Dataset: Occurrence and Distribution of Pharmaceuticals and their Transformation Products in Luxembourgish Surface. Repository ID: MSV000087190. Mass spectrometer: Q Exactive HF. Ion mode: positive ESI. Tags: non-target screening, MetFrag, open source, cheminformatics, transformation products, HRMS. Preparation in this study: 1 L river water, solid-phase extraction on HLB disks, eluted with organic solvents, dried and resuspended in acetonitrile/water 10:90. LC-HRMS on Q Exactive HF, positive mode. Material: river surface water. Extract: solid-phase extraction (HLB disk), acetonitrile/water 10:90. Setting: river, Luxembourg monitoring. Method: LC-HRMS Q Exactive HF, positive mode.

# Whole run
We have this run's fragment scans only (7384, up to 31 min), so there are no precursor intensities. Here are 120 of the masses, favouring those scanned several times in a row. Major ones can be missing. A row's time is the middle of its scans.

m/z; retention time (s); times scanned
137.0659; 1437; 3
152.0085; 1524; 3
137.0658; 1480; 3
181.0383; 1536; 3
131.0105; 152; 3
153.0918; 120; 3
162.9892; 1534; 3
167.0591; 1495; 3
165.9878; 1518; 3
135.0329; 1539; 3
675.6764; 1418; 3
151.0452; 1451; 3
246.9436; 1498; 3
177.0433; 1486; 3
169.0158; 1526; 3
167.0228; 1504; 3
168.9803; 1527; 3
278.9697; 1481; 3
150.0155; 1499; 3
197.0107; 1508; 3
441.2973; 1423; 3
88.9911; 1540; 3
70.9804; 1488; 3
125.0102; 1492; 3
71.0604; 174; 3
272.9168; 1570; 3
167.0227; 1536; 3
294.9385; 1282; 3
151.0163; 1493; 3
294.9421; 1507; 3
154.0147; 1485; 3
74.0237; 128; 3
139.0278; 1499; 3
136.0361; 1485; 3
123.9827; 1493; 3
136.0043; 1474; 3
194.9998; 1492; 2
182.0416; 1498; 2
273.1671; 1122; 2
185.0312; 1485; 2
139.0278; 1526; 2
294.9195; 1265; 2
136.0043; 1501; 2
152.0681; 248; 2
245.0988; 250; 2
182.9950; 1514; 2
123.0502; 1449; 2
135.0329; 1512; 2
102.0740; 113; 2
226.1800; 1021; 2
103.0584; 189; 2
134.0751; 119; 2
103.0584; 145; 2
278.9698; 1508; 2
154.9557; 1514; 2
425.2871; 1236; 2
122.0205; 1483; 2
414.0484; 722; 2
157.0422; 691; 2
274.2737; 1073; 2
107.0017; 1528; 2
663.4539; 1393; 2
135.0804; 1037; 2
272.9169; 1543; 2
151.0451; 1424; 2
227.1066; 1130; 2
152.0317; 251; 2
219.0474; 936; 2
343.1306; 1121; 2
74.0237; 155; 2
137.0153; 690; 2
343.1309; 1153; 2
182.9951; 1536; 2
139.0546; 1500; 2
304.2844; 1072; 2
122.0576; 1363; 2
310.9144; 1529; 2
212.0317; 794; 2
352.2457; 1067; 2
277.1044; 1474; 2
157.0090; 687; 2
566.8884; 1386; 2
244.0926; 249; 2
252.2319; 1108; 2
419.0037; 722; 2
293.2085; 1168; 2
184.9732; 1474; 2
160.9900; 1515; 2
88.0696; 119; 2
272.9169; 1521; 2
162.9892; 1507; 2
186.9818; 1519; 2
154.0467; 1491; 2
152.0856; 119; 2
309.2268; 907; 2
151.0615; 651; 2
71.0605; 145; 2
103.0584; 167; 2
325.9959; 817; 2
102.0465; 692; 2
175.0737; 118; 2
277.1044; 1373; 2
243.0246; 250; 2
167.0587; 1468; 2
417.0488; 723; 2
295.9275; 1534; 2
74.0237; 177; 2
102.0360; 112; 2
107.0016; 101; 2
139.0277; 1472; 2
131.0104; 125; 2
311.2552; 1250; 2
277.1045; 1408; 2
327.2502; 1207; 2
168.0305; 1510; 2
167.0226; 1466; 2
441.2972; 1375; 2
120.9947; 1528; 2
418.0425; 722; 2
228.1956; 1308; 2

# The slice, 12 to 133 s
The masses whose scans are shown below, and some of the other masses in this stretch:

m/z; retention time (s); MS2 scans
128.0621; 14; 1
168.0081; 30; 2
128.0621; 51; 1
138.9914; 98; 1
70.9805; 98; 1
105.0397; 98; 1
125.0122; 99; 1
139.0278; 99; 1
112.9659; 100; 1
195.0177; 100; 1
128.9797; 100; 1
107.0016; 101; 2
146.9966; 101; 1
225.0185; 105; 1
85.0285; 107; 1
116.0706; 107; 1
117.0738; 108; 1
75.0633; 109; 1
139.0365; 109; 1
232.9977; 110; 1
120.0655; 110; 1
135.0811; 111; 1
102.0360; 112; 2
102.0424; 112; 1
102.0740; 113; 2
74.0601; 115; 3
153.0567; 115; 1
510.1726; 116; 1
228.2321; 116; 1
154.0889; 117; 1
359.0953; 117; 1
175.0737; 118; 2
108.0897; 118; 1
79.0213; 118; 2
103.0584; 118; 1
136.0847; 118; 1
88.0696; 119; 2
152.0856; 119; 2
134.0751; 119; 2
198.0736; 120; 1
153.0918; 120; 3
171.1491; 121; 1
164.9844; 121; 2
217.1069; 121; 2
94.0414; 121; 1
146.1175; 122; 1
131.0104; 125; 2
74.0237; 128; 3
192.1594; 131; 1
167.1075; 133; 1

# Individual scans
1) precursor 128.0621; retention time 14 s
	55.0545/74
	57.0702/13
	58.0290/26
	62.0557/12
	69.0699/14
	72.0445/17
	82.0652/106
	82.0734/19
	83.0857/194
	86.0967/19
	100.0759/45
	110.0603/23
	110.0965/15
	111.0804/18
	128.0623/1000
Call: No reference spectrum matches. Formula: undetermined.

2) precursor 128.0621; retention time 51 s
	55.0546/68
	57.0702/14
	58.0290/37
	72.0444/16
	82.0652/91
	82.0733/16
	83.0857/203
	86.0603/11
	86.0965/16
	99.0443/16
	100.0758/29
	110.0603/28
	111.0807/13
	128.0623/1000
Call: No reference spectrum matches. Formula: undetermined.

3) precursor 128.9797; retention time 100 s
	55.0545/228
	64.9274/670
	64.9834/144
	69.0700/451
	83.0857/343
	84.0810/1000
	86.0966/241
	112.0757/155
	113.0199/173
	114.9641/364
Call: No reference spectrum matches. Formula: undetermined.

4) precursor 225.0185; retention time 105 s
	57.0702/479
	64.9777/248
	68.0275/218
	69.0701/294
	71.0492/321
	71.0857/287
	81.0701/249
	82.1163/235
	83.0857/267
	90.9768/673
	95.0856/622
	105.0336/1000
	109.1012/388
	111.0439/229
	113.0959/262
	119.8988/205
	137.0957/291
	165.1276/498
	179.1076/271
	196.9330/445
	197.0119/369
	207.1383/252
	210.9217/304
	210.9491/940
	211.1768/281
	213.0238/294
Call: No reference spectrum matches. Formula: undetermined.

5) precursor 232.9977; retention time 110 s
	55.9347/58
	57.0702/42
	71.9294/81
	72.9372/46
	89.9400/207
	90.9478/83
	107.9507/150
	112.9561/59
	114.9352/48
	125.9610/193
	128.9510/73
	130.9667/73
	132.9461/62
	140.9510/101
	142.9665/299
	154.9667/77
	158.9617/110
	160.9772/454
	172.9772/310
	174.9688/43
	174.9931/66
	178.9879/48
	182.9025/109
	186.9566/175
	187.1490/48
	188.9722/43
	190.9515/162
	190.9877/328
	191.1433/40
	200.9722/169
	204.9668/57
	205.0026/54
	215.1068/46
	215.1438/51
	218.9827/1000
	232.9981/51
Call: Reads as inorganic or metal-containing ion. A better scan would help confirm this. Confidence 0.70.

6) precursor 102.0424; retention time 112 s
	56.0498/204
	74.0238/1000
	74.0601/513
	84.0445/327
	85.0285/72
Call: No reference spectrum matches. Formula: undetermined. Small ions: 74.0238 C2H4NO2+, 56.0498 C3H6N+.

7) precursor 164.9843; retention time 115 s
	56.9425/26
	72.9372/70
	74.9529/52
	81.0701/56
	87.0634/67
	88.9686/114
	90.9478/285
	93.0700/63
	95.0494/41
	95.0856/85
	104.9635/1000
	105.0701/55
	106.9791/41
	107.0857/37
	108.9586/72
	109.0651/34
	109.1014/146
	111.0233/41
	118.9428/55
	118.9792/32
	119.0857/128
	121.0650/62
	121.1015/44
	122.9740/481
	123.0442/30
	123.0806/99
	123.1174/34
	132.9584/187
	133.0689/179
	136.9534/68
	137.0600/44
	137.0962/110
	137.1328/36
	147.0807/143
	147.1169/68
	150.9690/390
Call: Likely iron adduct ion: FeC3H9O4+. Confidence 0.97.

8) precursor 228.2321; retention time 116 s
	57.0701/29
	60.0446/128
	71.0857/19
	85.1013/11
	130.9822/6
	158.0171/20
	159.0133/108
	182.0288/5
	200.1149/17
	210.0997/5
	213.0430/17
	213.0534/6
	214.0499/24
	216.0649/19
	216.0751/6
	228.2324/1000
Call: Likely formula C14H29NO ([M+H]+, ion C14H30NO+).

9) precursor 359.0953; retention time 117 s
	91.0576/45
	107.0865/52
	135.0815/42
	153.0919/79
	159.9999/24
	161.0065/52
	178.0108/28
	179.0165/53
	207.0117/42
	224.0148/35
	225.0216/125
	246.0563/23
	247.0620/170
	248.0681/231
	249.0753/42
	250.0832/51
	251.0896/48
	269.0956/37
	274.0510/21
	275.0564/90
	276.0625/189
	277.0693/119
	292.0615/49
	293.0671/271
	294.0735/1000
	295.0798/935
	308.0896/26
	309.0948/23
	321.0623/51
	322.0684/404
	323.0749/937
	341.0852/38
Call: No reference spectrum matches. Formula: undetermined. Precursor loses 2 H2O to 323.0749, CH2O2 + H2O to 295.0798. Small ions: 107.0865 C8H11+.

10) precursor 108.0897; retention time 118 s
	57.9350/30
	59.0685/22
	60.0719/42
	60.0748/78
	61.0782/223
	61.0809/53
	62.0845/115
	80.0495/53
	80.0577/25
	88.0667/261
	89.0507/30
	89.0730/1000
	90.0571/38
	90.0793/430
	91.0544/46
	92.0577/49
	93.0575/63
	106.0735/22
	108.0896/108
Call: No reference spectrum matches. Formula: undetermined. Precursor loses CH2O2 to 62.0845.

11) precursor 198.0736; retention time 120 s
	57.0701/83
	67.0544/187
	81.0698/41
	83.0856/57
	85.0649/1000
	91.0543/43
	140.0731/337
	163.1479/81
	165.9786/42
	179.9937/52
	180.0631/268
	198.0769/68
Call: Tentative composition C7H13NNaO4+. Confidence 0.59.
Peak formulas, by exact mass:
m/z 180.0631 C7H11NNaO3+
m/z 91.0543 C7H7+
m/z 85.0649 C5H9O+
m/z 83.0856 C6H11+
m/z 81.0698 C6H9+
m/z 67.0544 C5H7+
m/z 57.0701 C4H9+

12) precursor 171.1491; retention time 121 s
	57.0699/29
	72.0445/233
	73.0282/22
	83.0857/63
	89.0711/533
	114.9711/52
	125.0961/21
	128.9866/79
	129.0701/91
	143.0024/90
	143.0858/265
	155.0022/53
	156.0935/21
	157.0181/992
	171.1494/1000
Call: Tentative composition C9H19N2O+.

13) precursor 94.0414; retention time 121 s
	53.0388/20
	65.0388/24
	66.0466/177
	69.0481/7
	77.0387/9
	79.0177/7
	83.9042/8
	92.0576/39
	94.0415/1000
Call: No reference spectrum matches. Formula: undetermined. Precursor loses CO to 66.0466. Small ions: 77.0387 C6H5+, 65.0388 C5H5+, 53.0388 C4H5+.

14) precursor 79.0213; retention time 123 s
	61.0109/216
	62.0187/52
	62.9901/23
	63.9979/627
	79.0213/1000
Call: Best structure, with high confidence: Dimethyl sulfoxide, C[S+](C)[O-] (C2H6OS, [M+H]+). Confidence 0.90.
Peak formulas, by exact mass:
m/z 79.0213 C2H7OS+ precursor
m/z 61.0109 C2H5S+
Ranked candidates for C2H6OS [M+H]+:
Dimethyl sulfoxide, C[S+](C)[O-]: 0.90
none of these: 0.10

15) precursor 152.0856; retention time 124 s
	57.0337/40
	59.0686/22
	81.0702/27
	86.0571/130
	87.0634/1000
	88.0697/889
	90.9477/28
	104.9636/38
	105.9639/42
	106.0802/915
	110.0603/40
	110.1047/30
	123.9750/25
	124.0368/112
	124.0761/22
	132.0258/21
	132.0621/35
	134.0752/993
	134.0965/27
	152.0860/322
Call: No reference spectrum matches. Formula: undetermined. Precursor loses H2O to 134.0752, CH2O2 to 106.0802, CH2O2 + H2O to 88.0697.

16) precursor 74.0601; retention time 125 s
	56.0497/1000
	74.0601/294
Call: Composition C3H8NO+; not identified further. Possibly formed in the source. Confidence 1.00.
Peak formulas, by exact mass:
m/z 74.0601 C3H8NO+ precursor
m/z 56.0497 C3H6N+

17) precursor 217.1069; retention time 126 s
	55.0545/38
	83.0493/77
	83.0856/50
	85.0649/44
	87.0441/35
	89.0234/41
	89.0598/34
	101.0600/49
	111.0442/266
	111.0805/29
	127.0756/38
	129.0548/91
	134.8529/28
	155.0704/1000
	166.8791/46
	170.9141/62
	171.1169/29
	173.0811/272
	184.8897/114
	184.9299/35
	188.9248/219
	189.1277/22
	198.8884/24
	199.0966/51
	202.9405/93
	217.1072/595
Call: Likely formula C10H16O5 ([M+H]+, ion C10H17O5+). Confidence 0.79.
Peak formulas, by exact mass:
m/z 217.1072 C10H17O5+ precursor
m/z 199.0966 C10H15O4+
m/z 173.0811 C8H13O4+
m/z 155.0704 C8H11O3+
m/z 129.0548 C6H9O3+
m/z 111.0442 C6H7O2+
m/z 101.0600 C5H9O2+
m/z 89.0234 C3H5O3+
m/z 85.0649 C5H9O+
m/z 83.0856 C6H11+
m/z 83.0493 C5H7O+
Ranked candidates:
Lactone G (AA-DEG), O=C1CCCCC(=O)OCCOCCO1 as [M+H]+: 0.21
bis(2-hydroxyethyl) hexanedioate, O=C(CCCCC(=O)OCCO)OCCO as [M+H-H2O]+: 0.06
none of these: 0.73

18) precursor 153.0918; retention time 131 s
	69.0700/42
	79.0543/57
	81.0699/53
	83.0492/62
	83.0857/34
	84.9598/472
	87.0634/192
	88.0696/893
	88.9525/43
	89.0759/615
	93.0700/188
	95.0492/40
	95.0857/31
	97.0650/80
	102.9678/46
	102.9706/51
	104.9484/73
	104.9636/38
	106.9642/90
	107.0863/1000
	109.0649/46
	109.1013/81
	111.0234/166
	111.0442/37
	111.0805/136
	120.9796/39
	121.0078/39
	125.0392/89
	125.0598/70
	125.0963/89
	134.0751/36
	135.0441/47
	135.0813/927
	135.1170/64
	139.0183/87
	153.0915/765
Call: Tentative composition C9H13O2+. A better scan would help confirm this.

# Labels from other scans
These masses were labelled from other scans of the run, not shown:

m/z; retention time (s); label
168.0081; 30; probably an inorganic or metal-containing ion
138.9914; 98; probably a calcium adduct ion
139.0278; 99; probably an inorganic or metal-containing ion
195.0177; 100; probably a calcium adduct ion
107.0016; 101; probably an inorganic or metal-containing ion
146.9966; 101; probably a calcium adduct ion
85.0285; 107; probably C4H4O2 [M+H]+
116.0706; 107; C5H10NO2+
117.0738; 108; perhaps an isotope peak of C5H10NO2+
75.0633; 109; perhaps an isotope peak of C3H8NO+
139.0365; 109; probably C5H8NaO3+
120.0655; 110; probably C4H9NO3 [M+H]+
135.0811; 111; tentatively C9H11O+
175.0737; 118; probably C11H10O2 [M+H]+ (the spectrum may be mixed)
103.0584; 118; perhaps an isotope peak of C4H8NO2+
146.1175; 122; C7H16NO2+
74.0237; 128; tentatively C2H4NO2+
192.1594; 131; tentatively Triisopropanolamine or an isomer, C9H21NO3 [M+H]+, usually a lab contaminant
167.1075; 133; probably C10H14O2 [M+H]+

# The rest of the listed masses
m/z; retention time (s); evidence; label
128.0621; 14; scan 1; unassigned
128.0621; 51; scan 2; unassigned
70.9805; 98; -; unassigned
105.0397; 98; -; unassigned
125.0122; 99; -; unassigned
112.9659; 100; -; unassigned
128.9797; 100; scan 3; unassigned
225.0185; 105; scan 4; unassigned
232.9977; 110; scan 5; probably an inorganic or metal-containing ion
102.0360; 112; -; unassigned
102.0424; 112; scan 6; unassigned
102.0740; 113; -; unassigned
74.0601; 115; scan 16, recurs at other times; C3H8NO+ (perhaps background, or a peak's tail)
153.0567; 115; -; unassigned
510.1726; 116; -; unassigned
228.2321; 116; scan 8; probably C14H29NO [M+H]+
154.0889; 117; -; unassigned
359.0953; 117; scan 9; unassigned
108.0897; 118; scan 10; unassigned
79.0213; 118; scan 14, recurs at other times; Dimethyl sulfoxide, C2H6OS [M+H]+, usually a lab contaminant (perhaps background, or a peak's tail)
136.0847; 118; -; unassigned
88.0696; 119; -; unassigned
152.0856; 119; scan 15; unassigned
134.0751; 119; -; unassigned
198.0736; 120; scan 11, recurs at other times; tentatively C7H13NNaO4+ (perhaps background, or a peak's tail)
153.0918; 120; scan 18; tentatively C9H13O2+
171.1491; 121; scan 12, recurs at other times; tentatively C9H19N2O+ (perhaps background, or a peak's tail)
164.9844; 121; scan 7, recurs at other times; probably an iron adduct ion (perhaps background, or a peak's tail)
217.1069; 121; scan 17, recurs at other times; probably C10H16O5 [M+H]+ (perhaps background, or a peak's tail)
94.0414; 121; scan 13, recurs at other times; unassigned (perhaps background, or a peak's tail)
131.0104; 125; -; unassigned